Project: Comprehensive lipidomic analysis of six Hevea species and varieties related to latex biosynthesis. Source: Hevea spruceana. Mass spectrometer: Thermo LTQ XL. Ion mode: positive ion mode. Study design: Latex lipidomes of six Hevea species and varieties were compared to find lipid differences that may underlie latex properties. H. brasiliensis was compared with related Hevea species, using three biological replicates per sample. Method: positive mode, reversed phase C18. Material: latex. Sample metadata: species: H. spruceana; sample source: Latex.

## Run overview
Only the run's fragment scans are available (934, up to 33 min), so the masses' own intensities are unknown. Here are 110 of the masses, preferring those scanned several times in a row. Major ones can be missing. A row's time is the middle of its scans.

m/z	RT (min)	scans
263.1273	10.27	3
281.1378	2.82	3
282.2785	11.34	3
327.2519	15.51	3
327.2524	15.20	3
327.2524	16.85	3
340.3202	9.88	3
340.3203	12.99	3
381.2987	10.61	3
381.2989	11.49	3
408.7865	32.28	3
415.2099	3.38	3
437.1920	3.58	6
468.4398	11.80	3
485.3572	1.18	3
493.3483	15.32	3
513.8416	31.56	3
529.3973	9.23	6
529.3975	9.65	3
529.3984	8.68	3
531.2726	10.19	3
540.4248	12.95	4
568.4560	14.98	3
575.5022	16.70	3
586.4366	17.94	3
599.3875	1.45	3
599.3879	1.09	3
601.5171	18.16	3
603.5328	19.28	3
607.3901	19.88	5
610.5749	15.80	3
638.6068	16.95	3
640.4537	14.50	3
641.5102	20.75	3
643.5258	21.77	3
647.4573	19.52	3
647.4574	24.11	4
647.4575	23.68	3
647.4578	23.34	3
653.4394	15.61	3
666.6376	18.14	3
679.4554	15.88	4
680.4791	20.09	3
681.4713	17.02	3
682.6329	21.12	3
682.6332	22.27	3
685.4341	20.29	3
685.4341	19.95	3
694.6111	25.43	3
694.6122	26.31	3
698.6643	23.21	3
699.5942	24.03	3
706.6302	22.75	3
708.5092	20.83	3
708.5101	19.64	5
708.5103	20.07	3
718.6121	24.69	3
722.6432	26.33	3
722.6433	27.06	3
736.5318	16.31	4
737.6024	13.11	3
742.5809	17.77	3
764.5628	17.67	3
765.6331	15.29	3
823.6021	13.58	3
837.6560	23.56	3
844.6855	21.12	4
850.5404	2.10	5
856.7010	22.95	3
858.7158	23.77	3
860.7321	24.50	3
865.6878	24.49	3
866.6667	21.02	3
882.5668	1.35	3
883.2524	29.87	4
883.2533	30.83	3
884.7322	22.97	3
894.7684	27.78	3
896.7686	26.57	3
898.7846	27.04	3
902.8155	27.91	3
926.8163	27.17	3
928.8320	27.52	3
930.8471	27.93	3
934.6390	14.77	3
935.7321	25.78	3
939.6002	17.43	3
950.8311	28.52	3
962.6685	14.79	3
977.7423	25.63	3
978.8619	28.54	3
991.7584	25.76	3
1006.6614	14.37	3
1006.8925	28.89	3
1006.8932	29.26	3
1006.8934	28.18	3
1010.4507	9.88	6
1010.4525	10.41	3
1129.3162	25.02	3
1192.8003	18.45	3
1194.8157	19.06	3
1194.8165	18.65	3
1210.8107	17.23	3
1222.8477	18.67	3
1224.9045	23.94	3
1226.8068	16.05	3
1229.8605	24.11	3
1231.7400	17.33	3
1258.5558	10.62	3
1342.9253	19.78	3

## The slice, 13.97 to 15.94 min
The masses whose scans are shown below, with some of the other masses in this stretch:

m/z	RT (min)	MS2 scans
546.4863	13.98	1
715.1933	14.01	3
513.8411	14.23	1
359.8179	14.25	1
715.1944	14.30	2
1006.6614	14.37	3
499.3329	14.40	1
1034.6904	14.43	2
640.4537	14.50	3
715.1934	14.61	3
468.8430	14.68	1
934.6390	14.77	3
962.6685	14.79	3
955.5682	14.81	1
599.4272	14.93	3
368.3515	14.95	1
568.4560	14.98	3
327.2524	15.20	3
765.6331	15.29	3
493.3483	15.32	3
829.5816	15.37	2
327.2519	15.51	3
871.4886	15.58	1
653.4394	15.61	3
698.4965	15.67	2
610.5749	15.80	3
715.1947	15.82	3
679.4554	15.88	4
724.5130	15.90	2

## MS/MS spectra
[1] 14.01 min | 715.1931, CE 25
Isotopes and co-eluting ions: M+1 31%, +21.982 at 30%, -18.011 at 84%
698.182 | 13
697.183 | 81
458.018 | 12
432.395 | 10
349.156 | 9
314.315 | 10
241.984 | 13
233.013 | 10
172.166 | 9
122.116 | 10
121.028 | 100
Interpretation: Tentative formulas, best first: C28H40KN2O17+ 0.46.

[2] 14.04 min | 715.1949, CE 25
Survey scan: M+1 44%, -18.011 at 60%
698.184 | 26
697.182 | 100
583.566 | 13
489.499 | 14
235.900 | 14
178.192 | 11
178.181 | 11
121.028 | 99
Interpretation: Mass differences fit H2O to 697.182. Tentative formulas, best first: C45H31O9+ 0.42.

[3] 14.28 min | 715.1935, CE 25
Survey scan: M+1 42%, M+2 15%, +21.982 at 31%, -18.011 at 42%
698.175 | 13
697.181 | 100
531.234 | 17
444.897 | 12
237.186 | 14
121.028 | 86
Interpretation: Mass differences fit H2O to 697.181. Tentative formulas, best first: C38H36O12P+ 0.34.

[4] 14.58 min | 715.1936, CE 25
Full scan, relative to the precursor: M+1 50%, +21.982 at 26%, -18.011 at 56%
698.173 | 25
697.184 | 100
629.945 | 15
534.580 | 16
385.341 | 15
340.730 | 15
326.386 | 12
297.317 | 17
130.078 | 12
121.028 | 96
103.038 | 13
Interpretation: Tentative formulas, best first: C45H31O9+ 0.34.

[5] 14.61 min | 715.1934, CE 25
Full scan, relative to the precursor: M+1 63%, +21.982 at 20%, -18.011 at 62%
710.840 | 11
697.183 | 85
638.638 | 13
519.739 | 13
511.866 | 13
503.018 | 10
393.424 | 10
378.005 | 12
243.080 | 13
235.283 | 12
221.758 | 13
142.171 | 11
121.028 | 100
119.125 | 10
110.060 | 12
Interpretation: No confident match or formula.

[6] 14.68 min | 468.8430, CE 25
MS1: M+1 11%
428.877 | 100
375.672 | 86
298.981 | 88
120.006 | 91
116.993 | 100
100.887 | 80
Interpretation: Reads as inorganic or metal-containing ion.

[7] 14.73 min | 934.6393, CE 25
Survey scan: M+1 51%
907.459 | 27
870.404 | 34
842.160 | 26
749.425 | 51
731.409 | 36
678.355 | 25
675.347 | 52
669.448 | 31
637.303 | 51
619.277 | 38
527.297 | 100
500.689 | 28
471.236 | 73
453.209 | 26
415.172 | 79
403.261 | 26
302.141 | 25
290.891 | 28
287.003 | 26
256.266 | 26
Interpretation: Tentative composition C56H88NO10+. This scan alone may not settle the call.

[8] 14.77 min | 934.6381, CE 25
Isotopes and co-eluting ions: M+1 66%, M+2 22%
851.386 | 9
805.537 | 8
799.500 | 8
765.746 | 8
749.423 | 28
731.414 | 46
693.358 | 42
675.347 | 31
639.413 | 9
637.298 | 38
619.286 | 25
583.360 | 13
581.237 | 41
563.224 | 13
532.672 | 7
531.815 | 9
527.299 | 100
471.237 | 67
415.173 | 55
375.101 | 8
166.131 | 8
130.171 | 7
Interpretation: Tentative composition C56H88NO10+.
Assigned peaks: 415.173 C23H27O7+; 471.237 C27H35O7+; 527.299 C34H41NO4+•; 583.360 C35H51O7+; 637.298 C36H45O10+; 693.358 C40H53O10+; 749.423 C44H61O10+; 805.537 C53H73O6+

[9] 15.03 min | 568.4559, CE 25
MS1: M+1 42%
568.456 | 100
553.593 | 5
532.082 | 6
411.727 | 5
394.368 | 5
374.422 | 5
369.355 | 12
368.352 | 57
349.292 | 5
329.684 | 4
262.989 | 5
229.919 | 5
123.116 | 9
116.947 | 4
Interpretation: Tentative composition C33H62NO6+. This scan alone may not settle the call.

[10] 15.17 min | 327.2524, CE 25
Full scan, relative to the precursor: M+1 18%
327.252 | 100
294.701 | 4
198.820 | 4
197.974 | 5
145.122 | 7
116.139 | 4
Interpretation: Tentative composition C19H35O4+.

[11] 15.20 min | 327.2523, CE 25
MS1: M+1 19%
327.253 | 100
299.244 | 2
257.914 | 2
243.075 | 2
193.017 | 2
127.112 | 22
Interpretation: Tentative composition C19H35O4+.
Assigned peaks: 127.112 C8H15O+; 327.253 C19H35O4+ (precursor)

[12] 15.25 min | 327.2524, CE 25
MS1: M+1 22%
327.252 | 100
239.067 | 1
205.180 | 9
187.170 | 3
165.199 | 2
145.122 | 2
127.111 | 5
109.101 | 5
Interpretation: Tentative composition C19H35O4+. This scan alone may not settle the call.
Assigned peaks: 109.101 C8H13+; 127.111 C8H15O+; 145.122 C8H17O2+; 205.180 C11H25O3+; 327.252 C19H35O4+ (precursor)

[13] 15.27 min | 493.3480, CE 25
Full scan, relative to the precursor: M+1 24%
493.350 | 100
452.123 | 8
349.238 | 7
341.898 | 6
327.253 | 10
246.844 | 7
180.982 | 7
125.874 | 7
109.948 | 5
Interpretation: Tentative composition C27H50NaO6+. This scan alone may not settle the call.

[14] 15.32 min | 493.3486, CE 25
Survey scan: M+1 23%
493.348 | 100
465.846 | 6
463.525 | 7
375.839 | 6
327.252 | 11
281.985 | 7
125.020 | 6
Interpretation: Tentative composition C27H50NaO6+. This scan alone may not settle the call.

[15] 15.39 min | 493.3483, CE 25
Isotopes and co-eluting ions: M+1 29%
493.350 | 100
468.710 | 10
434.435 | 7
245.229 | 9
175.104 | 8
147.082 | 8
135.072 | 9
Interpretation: Tentative composition C27H50NaO6+. This scan alone may not settle the call.

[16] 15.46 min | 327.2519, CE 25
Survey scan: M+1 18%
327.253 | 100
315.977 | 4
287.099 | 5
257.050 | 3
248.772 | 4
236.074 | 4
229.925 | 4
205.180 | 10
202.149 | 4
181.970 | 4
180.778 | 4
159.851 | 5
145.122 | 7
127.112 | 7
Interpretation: The ion is C19H35O4+. This scan alone may not settle the call.

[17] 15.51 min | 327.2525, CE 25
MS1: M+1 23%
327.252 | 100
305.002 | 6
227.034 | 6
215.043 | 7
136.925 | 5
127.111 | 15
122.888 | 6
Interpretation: The ion is C19H35O4+. This scan alone may not settle the call.

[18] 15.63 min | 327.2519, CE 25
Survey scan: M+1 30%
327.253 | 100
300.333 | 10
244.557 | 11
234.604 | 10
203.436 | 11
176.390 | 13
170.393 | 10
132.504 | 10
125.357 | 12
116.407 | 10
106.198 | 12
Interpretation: Tentative composition C19H35O4+. This scan alone may not settle the call. Much of the strong signal is not assigned to this ion.

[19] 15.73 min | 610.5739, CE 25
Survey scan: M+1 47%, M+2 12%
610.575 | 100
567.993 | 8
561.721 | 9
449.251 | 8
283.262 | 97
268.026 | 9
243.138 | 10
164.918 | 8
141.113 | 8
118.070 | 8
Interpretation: The ion is C38H76NO4+. This scan alone may not settle the call.
Candidates for C38H76NO4 [M]+, with the chance of each: bis(2-hexadecanoyloxyethyl)-dimethylazanium, CCCCCCCCCCCCCCCC(=O)OCC[N+](C)(C)CCOC(=O)CCCCCCCCCCCCCCC, p=33%; CCC(CCCC(C)CCCC(C)C)CC(=O)OCC[N+](C)(C)CCOC(=O)CC(CC)CCCC(C)CCCC(C)C, p=4%; CCC(CCCC(C)CCCC(C)C)CC(=O)OCC[N+](C)(C)CCOC(=O)CCC(C)CCCC(C)CCCC(C)C, p=4%; CC(C)CCCC(C)CCCC(C)CCC(=O)OCC[N+](C)(C)CCOC(=O)CCC(C)CCCC(C)CCCC(C)C, p=4%; none of these, p=55%
Assigned peaks: 283.262 C18H35O2+; 610.575 C38H76NO4+ (precursor)

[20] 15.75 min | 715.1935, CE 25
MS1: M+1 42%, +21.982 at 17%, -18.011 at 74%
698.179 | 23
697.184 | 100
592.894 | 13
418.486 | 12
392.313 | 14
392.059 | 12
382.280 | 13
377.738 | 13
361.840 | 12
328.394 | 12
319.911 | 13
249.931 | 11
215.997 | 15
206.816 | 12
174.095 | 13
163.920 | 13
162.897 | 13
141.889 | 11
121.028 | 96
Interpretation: Tentative formulas, best first: C28H40KN2O17+ 0.49.

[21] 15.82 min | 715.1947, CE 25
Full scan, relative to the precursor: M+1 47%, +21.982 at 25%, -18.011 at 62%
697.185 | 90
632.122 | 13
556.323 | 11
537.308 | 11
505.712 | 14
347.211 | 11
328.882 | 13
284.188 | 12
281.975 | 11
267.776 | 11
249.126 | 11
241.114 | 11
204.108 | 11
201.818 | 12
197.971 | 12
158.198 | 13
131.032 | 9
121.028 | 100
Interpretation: Formula C31H36F2N2O13S ([M+H]+), rings plus double bonds: 14. No structure assigned.
Assigned peaks: 131.032 C6H8FS+; 241.114 C12H15F2N2O+; 281.975 C3H8NO12S+; 284.188 C15H25FN2O2+•; 632.122 C26H28F2NO13S+ loss of C5H9N; 697.185 C31H35F2N2O12S+ loss of H2O

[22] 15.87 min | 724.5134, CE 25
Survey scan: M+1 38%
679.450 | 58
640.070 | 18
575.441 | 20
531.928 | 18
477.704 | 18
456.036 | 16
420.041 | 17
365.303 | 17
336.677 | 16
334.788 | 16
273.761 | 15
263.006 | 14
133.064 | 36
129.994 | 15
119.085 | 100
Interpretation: Tentative composition C44H70NO7+.

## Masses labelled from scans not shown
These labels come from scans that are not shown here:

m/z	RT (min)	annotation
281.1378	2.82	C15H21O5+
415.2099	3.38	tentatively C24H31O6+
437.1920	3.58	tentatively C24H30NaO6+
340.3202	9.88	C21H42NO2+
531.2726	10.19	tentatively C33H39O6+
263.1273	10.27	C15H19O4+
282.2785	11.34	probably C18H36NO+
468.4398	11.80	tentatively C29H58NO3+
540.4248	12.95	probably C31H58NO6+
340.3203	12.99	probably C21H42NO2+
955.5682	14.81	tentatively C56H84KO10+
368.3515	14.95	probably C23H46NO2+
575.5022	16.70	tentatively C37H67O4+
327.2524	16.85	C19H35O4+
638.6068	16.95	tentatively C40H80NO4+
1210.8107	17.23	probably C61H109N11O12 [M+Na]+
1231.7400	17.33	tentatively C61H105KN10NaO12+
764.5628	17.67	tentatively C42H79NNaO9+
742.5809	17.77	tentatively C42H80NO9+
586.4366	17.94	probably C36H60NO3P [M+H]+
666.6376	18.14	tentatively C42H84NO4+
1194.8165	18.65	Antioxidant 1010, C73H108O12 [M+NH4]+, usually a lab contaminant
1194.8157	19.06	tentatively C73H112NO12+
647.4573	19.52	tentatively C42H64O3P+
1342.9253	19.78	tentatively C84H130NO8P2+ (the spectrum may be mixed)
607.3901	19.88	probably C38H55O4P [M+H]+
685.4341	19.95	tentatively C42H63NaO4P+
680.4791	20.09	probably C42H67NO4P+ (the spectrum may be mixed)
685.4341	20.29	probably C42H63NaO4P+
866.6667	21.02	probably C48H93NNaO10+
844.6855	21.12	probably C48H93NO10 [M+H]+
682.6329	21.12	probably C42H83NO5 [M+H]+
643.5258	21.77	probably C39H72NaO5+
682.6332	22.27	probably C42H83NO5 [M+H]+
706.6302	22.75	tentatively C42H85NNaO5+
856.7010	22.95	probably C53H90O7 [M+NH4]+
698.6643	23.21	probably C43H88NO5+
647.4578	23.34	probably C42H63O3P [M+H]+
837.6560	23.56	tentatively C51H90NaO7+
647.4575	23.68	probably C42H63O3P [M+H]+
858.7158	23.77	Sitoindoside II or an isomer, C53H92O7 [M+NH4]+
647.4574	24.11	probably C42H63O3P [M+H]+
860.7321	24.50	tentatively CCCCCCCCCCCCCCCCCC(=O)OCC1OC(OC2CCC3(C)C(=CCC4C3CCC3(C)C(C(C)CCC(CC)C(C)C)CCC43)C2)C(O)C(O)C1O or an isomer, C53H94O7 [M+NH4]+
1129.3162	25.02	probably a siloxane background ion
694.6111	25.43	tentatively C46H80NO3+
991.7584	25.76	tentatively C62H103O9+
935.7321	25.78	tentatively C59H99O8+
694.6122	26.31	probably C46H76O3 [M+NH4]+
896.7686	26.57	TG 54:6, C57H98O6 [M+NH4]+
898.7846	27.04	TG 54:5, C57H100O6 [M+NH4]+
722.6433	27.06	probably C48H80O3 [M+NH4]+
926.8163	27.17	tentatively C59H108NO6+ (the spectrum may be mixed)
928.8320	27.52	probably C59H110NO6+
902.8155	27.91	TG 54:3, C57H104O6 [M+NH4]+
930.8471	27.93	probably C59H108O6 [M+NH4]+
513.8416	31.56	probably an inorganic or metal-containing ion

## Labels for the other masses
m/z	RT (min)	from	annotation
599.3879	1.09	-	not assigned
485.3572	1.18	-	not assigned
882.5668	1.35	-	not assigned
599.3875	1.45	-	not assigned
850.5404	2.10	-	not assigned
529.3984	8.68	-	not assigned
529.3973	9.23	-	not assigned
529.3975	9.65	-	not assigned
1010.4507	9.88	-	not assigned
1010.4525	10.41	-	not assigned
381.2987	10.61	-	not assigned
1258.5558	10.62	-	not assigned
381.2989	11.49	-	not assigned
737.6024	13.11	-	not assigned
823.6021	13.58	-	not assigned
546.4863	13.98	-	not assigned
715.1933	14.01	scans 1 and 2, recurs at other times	not assigned (perhaps background, or a peak's tail)
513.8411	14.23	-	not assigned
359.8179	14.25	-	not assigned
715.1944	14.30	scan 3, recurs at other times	not assigned (perhaps background, or a peak's tail)
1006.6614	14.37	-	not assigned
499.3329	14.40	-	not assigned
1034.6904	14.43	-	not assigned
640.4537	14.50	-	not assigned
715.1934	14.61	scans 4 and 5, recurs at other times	not assigned (perhaps background, or a peak's tail)
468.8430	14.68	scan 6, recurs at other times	probably an inorganic or metal-containing ion (perhaps background, or a peak's tail)
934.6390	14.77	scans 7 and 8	tentatively C56H88NO10+
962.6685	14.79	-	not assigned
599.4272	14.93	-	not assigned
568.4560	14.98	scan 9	tentatively C33H62NO6+
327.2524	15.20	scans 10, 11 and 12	tentatively C19H35O4+
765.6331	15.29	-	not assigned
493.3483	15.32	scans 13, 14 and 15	tentatively C27H50NaO6+
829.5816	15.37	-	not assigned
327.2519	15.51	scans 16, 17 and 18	probably C19H35O4+
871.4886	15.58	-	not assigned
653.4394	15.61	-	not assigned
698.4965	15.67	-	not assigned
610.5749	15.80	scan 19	probably C38H76NO4+
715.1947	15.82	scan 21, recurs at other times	probably C31H36F2N2O13S [M+H]+ (perhaps background, or a peak's tail)
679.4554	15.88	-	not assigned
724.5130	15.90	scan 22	tentatively C44H70NO7+
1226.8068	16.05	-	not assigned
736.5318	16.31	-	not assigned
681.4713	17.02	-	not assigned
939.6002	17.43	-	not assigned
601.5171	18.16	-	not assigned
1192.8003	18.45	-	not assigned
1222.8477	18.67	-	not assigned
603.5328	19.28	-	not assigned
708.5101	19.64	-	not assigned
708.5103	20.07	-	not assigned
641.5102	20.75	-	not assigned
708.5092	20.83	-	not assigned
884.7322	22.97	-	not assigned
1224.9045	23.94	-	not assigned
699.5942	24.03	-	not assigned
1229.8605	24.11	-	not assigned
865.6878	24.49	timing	probably [M+Na]+ of the molecule that gives 860.7321 (C53H94O7)
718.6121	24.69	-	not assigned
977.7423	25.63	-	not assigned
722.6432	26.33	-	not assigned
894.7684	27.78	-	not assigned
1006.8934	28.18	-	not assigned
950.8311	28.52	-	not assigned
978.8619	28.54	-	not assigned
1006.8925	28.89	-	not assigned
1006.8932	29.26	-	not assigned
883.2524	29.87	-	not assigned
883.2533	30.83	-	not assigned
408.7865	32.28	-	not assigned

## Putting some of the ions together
- At 24.50 min, 2 masses probably come from one molecule, tentatively CCCCCCCCCCCCCCCCCC(=O)OCC1OC(OC2CCC3(C)C(=CCC4C3CCC3(C)C(C(C)CCC(CC)C(C)C)CCC43)C2)C(O)C(O)C1O or an isomer (C53H94O7): 860.7321 [M+NH4]+ and 865.6878 [M+Na]+.